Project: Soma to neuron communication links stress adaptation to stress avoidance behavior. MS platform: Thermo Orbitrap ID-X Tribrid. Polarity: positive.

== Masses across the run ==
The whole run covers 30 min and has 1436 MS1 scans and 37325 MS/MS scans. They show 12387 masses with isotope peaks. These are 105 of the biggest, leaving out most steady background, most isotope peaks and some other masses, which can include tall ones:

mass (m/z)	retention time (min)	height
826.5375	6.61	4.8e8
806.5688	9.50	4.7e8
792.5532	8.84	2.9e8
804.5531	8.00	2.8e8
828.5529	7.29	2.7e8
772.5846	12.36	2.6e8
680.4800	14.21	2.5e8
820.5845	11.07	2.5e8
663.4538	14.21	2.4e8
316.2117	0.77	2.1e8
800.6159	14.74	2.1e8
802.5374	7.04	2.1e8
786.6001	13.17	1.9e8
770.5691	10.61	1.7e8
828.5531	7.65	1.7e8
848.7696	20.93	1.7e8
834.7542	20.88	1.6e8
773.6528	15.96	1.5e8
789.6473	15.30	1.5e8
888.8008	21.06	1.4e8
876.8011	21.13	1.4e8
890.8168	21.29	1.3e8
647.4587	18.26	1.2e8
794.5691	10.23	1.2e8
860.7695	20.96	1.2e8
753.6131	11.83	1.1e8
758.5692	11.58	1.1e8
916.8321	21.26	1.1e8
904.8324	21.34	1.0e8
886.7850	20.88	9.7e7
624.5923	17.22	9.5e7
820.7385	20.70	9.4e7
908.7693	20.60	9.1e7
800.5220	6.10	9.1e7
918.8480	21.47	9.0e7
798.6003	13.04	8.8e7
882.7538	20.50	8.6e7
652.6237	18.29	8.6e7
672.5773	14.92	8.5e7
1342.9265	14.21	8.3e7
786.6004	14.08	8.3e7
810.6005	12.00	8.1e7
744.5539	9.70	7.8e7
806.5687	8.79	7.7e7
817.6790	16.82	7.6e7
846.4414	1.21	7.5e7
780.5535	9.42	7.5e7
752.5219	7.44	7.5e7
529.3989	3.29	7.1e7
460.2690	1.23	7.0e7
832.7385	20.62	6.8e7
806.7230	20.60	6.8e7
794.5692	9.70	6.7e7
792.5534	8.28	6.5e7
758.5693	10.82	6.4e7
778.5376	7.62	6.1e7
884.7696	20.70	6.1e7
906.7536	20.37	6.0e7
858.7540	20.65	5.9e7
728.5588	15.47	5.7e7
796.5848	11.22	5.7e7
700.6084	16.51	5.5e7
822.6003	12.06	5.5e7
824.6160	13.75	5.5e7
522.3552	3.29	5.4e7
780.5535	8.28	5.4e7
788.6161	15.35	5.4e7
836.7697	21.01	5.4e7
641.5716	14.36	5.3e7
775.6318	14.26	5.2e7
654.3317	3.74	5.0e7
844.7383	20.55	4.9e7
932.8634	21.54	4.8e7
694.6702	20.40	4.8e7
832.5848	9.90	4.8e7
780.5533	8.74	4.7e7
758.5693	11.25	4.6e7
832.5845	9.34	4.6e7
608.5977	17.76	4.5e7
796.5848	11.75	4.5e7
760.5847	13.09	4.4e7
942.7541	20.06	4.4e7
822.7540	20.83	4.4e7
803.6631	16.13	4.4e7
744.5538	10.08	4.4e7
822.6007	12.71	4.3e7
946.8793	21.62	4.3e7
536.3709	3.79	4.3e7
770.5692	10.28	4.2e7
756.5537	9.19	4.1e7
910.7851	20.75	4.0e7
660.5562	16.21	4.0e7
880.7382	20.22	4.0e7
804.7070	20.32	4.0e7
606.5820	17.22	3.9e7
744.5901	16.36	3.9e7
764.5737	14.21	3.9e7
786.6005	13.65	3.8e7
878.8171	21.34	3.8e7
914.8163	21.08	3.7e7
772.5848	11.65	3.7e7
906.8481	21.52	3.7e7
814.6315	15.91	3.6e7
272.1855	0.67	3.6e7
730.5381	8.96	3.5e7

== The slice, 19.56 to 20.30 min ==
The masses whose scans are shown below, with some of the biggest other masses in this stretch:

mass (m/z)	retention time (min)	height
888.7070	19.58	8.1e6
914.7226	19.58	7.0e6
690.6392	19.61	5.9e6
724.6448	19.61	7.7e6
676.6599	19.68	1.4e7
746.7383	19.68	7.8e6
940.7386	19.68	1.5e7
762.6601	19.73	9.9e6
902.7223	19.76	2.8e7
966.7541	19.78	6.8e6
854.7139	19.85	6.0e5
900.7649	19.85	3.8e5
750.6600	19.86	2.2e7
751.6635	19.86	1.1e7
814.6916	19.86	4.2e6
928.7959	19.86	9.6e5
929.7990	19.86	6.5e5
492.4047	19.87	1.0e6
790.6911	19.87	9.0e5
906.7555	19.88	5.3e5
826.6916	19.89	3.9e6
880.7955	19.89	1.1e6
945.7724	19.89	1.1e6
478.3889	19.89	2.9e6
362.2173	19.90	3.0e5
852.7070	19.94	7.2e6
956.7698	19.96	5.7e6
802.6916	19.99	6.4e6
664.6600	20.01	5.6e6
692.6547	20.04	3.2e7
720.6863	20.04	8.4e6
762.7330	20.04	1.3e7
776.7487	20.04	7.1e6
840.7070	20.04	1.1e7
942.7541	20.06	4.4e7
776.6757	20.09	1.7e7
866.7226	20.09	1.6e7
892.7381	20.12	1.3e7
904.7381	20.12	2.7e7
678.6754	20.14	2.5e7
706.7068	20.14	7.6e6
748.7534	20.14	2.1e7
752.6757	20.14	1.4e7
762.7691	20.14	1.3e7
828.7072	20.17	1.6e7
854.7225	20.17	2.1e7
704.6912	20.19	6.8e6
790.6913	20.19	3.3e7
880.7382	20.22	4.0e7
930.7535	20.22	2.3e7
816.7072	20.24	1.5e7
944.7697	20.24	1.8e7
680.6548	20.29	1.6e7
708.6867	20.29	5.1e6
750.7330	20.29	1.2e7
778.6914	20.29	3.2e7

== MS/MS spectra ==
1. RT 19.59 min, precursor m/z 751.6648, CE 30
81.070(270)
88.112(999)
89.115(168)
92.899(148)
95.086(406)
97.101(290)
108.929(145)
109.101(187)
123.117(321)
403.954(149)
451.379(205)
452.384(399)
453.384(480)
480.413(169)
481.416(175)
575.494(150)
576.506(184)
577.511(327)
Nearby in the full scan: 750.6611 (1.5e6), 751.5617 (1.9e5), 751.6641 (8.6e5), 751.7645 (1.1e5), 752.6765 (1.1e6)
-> Ion formula C46H88NO6+; adduct and structure open. What was isolated is the M+1 isotope of that ion.

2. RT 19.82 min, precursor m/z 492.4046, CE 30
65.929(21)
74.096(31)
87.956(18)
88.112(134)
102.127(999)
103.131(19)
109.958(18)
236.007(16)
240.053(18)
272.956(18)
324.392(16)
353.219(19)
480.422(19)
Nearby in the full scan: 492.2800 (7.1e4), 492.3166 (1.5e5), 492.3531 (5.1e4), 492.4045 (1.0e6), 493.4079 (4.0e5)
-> Ion formula probably C30H54NO4+.

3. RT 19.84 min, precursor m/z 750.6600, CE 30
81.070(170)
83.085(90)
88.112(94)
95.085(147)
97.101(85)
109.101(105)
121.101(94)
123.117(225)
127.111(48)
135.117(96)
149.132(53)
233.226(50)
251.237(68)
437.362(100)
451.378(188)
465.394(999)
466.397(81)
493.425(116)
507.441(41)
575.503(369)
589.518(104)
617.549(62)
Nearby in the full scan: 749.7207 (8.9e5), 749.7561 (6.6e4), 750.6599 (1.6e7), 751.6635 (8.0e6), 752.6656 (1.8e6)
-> [M+NH4]+ of TG 43:2, C46H84O6 (rule-based lipid annotation).
Peak formulas, by exact mass: 81.070 C6H9+; 83.085 C6H11+; 88.112 C5H14N+; 95.085 C7H11+; 97.101 C7H13+; 109.101 C8H13+; 121.101 C9H13+; 123.117 C9H15+; 127.111 C8H15O+; 135.117 C10H15+; 149.132 C11H17+; 233.226 C17H29+; 251.237 C17H31O+; 437.362 C27H49O4+; 451.378 C28H51O4+; 465.394 C29H53O4+; 493.425 C31H57O4+; 507.441 C32H59O4+; 575.503 C37H67O4+; 589.518 C38H69O4+; 617.549 C40H73O4+

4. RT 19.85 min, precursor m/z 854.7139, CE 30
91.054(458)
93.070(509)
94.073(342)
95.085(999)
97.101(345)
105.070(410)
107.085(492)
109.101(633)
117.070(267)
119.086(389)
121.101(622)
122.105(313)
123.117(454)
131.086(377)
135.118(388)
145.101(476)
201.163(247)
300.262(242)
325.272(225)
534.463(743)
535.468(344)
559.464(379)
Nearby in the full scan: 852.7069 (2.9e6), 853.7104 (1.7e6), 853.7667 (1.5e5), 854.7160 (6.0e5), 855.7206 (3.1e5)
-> Low-mass fragments fit 123.117 C9H15+, 121.101 C9H13+, 119.086 C9H11+, 109.101 C8H13+, 107.085 C8H11+, 105.070 C8H9+, 97.101 C7H13+, 95.085 C7H11+, 93.070 C7H9+, 91.054 C7H7+. Possible markers: 91.054 (benzyl or tropylium). No confident formula. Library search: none.

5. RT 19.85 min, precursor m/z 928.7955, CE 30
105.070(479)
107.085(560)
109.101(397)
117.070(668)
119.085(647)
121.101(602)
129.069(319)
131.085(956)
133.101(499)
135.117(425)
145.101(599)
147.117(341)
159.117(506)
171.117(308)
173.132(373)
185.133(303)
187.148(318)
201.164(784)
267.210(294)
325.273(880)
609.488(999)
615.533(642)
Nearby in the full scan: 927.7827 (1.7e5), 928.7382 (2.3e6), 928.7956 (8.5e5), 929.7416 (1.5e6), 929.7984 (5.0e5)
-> Low-mass fragments fit 173.132 C13H17+, 171.117 C13H15+, 159.117 C12H15+, 147.117 C11H15+, 145.101 C11H13+, 135.117 C10H15+, 133.101 C10H13+, 131.085 C10H11+, 129.069 C10H9+, 121.101 C9H13+, 119.085 C9H11+, 117.070 C9H9+, 109.101 C8H13+, 107.085 C8H11+, 105.070 C8H9+. No confident formula. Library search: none. The spectrum may be mixed.

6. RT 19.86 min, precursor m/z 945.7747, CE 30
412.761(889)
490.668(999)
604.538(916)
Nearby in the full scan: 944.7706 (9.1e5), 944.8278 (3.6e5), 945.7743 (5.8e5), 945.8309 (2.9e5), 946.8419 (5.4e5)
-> Ion formula probably C61H102NO6+. What was isolated is the M+1 isotope of that ion.

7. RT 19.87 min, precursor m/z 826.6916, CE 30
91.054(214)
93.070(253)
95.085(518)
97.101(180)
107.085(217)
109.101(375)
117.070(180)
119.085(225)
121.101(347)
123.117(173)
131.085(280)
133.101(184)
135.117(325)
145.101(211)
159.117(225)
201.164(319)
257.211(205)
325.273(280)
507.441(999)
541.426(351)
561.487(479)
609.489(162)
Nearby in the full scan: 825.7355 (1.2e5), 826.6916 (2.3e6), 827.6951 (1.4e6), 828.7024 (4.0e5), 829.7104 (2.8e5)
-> [M+NH4]+ of TG 49:6, C52H88O6 (rule-based lipid annotation).
Peak formulas, by exact mass: 91.054 C7H7+; 93.070 C7H9+; 95.085 C7H11+; 97.101 C7H13+; 107.085 C8H11+; 109.101 C8H13+; 117.070 C9H9+; 119.085 C9H11+; 121.101 C9H13+; 123.117 C9H15+; 131.085 C10H11+; 133.101 C10H13+; 135.117 C10H15+; 145.101 C11H13+; 159.117 C12H15+; 201.164 C15H21+; 257.211 C15H29O3+; 325.273 C20H37O3+; 507.441 C32H59O4+; 561.487 C36H65O4+

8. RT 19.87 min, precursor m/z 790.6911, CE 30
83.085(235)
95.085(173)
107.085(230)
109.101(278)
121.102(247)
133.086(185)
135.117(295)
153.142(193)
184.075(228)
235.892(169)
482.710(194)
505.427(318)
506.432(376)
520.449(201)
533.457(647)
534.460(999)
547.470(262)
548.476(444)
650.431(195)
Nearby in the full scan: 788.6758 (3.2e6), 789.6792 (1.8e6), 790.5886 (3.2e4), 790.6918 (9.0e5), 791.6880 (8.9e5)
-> Ion formula probably C49H92NO6+. A better scan would help confirm this.

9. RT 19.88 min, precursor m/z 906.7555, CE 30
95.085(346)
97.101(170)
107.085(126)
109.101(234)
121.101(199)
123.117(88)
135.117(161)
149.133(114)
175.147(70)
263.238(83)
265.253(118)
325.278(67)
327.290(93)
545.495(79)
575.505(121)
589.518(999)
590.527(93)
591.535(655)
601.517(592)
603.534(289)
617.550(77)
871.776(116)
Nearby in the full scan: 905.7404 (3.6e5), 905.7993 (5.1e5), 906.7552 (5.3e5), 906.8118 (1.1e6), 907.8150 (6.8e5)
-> Ion formula probably C58H100NO6+.
Peak formulas, by exact mass: 95.085 C7H11+; 97.101 C7H13+; 107.085 C8H11+; 109.101 C8H13+; 121.101 C9H13+; 123.117 C9H15+; 135.117 C10H15+; 149.133 C11H17+; 175.147 C13H19+; 265.253 C18H33O+; 575.505 C40H65NO+•; 589.518 C38H69O4+; 590.527 C41H68NO+; 591.535 C38H71O4+; 601.517 C39H69O4+; 603.534 C39H71O4+; 617.550 C40H73O4+

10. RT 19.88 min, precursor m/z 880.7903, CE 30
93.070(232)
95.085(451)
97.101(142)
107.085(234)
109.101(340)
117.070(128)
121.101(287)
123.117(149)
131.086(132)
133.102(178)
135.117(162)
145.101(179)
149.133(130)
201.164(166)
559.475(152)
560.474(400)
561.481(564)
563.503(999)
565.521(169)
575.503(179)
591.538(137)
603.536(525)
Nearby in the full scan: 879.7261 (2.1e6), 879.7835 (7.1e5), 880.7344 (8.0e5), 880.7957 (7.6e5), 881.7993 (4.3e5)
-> Low-mass fragments fit 145.101 C11H13+, 131.086 C10H11+, 121.101 C9H13+, 109.101 C8H13+, 107.085 C8H11+, 97.101 C7H13+, 95.085 C7H11+, 93.070 C7H9+. No confident formula. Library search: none. The spectrum may be mixed.

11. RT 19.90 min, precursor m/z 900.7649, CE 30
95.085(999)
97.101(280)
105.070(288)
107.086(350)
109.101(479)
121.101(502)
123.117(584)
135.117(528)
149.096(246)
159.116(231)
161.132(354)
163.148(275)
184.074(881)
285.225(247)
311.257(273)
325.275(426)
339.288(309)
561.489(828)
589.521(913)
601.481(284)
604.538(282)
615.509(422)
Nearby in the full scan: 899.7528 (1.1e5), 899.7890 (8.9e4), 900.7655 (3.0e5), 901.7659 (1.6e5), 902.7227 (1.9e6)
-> Low-mass fragments fit 163.148 C12H19+, 161.132 C12H17+, 159.116 C12H15+, 135.117 C10H15+, 123.117 C9H15+, 121.101 C9H13+, 109.101 C8H13+, 107.086 C8H11+, 105.070 C8H9+, 97.101 C7H13+, 95.085 C7H11+. No confident formula. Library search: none.

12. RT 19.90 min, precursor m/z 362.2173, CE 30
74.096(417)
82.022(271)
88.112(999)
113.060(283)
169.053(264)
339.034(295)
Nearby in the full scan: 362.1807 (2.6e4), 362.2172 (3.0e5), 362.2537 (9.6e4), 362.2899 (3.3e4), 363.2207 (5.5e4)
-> Ion formula probably C17H32NO7+. A better scan would help confirm this.
Peak formulas, by exact mass: 74.096 C4H12N+; 88.112 C5H14N+; 113.060 C6H9O2+; 169.053 C11H7NO+•

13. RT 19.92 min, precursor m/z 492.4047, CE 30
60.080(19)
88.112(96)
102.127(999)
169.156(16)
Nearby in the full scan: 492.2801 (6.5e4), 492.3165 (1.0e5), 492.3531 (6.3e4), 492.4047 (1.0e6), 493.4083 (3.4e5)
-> Ion formula probably C30H54NO4+.
Peak formulas, by exact mass: 88.112 C5H14N+; 102.127 C6H16N+

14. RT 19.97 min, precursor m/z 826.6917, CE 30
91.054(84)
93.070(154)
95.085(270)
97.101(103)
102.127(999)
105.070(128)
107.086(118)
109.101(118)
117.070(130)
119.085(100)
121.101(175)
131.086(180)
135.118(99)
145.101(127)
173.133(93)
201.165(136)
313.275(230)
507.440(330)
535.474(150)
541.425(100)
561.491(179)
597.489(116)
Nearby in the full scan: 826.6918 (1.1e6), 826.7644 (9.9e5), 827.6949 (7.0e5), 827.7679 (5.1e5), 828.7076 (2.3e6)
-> Ion formula C52H92NO6+; adduct and structure open. Class: Glycerolipids.
Peak formulas, by exact mass: 91.054 C7H7+; 93.070 C7H9+; 95.085 C7H11+; 97.101 C7H13+; 105.070 C8H9+; 107.086 C8H11+; 109.101 C8H13+; 117.070 C9H9+; 119.085 C9H11+; 121.101 C9H13+; 131.086 C10H11+; 145.101 C11H13+; 173.133 C13H17+; 507.440 C32H59O4+; 535.474 C37H61NO+•; 541.425 C35H57O4+

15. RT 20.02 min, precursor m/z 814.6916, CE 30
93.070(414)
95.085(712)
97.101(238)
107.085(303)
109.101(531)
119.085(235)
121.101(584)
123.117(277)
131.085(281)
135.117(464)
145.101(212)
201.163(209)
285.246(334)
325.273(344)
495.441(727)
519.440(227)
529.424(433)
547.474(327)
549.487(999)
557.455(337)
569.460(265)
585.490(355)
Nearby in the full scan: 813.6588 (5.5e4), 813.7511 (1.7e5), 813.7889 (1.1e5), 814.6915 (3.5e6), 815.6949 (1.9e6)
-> C51H92NO6+; most likely C51H88O6 as [M+NH4]+. No structure assigned. Class: Glycerolipids.
Peak formulas, by exact mass: 93.070 C7H9+; 95.085 C7H11+; 97.101 C7H13+; 107.085 C8H11+; 109.101 C8H13+; 119.085 C9H11+; 121.101 C9H13+; 123.117 C9H15+; 131.085 C10H11+; 135.117 C10H15+; 145.101 C11H13+; 201.163 C15H21+; 325.273 C20H37O3+; 495.441 C31H59O4+; 519.440 C33H59O4+; 529.424 C34H57O4+; 549.487 C35H65O4+; 557.455 C36H61O4+

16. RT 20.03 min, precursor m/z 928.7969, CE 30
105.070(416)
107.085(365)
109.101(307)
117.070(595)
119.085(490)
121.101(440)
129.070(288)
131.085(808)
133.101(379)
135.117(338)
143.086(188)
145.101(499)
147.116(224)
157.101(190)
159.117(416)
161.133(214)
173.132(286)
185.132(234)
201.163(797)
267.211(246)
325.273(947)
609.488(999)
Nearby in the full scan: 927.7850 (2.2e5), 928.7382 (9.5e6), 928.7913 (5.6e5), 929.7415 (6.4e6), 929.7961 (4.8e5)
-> Low-mass fragments fit 173.132 C13H17+, 161.133 C12H17+, 159.117 C12H15+, 147.116 C11H15+, 145.101 C11H13+, 143.086 C11H11+, 135.117 C10H15+, 133.101 C10H13+, 131.085 C10H11+, 129.070 C10H9+, 121.101 C9H13+, 119.085 C9H11+, 117.070 C9H9+, 109.101 C8H13+, 107.085 C8H11+, 105.070 C8H9+. No confident formula. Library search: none. The spectrum may be mixed.

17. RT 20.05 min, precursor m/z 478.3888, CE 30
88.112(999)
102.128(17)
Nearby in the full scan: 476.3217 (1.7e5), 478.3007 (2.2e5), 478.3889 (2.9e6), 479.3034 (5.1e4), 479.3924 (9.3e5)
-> Ion formula C29H52NO4+; adduct and structure open.
Peak formulas, by exact mass: 88.112 C5H14N+

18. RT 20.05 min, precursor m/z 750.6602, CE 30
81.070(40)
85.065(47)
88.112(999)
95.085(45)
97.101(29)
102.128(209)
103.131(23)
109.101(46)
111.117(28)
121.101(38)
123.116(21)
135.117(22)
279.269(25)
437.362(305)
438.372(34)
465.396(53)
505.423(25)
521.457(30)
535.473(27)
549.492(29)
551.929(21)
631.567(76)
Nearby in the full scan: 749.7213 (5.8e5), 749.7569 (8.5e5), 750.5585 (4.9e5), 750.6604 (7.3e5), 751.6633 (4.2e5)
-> Ion formula C46H88NO6+; adduct and structure open. Class: Glycerolipids.
Peak formulas, by exact mass: 81.070 C6H9+; 85.065 C5H9O+; 95.085 C7H11+; 109.101 C8H13+; 437.362 C27H49O4+

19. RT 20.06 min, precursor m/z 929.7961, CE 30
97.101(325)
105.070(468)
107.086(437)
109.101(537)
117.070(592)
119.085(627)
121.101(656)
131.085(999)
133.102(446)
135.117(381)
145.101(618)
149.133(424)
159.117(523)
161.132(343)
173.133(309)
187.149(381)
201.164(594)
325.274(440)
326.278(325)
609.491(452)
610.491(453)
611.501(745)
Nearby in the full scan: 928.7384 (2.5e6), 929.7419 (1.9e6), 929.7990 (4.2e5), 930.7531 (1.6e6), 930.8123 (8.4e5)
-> Low-mass fragments fit 161.132 C12H17+, 159.117 C12H15+, 149.133 C11H17+, 145.101 C11H13+, 131.085 C10H11+, 121.101 C9H13+, 119.085 C9H11+, 117.070 C9H9+, 109.101 C8H13+, 107.086 C8H11+, 105.070 C8H9+, 97.101 C7H13+. No confident formula. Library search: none. The spectrum may be mixed.

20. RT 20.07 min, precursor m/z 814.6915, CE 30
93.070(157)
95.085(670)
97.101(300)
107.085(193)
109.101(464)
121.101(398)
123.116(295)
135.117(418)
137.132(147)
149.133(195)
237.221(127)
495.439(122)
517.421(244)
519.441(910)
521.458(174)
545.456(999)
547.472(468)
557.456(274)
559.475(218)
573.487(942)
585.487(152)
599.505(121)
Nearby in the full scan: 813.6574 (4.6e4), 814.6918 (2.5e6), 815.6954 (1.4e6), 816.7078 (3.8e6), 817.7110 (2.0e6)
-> Level 3: TG 48:5 | C51H88O6 | [M+NH4]+.
Peak formulas, by exact mass: 93.070 C7H9+; 95.085 C7H11+; 97.101 C7H13+; 107.085 C8H11+; 109.101 C8H13+; 121.101 C9H13+; 123.116 C9H15+; 135.117 C10H15+; 137.132 C10H17+; 149.133 C11H17+; 237.221 C16H29O+; 495.439 C31H59O4+; 519.441 C33H59O4+; 521.458 C36H59NO+•; 545.456 C35H61O4+; 547.472 C35H63O4+; 557.456 C36H61O4+; 573.487 C37H65O4+; 585.487 C38H65O4+

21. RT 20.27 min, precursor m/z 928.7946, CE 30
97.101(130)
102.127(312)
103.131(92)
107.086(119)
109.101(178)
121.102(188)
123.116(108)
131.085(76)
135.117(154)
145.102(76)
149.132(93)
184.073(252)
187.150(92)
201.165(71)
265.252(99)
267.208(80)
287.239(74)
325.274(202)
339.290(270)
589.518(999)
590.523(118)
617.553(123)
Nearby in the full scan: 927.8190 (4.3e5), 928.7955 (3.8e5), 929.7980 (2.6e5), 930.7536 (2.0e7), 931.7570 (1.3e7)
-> Low-mass fragments fit 149.132 C11H17+, 131.085 C10H11+, 123.116 C9H15+, 109.101 C8H13+, 107.086 C8H11+, 102.127 C6H16N+, 97.101 C7H13+. No confident formula. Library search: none.

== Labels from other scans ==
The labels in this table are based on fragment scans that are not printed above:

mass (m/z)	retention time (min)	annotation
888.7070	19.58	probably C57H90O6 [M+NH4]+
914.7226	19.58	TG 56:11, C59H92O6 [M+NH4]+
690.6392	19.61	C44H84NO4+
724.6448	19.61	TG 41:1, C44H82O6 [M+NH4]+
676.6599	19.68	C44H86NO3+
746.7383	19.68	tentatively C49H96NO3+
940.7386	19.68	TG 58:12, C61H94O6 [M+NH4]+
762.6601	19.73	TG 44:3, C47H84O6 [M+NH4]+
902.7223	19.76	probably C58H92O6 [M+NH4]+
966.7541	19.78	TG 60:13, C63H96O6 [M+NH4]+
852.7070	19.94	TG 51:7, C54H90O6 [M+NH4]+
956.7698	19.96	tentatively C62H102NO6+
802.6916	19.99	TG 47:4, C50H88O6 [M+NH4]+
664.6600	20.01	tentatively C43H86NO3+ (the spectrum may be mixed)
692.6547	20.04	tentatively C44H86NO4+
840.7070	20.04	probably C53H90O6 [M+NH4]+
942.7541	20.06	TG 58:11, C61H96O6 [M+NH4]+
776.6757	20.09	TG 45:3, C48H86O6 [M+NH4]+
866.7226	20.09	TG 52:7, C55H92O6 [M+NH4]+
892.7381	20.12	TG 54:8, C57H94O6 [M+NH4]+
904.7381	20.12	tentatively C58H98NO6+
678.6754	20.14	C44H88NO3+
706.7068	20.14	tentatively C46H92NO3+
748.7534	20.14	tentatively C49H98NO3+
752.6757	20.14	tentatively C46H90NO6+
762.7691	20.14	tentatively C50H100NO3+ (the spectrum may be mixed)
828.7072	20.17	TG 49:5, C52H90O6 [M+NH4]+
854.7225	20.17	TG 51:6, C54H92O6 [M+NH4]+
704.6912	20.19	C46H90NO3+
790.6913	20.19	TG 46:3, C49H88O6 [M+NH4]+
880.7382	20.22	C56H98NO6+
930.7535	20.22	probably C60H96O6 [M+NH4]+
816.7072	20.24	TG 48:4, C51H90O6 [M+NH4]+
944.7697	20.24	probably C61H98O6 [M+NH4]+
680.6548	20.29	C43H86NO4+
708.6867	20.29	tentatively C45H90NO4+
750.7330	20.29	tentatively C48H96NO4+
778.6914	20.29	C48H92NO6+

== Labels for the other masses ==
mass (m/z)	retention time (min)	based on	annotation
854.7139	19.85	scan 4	unassigned
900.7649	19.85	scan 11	unassigned
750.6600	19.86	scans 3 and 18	TG 43:2, C46H84O6 [M+NH4]+
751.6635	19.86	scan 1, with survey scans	probably an isotope peak of 750.6600
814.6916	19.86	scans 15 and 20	TG 48:5, C51H88O6 [M+NH4]+
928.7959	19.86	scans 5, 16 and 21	unassigned
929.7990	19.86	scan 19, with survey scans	probably an isotope peak of 928.7959
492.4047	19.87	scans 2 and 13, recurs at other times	tentatively C30H54NO4+ (perhaps background, or a peak's tail)
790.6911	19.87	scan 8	tentatively C49H92NO6+
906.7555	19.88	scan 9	tentatively C58H100NO6+
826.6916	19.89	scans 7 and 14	TG 49:6, C52H88O6 [M+NH4]+
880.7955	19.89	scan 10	unassigned
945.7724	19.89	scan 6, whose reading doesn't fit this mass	unassigned
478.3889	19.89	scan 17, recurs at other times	C29H52NO4+ (perhaps background, or a peak's tail)
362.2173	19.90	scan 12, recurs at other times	tentatively C17H32NO7+ (perhaps background, or a peak's tail)
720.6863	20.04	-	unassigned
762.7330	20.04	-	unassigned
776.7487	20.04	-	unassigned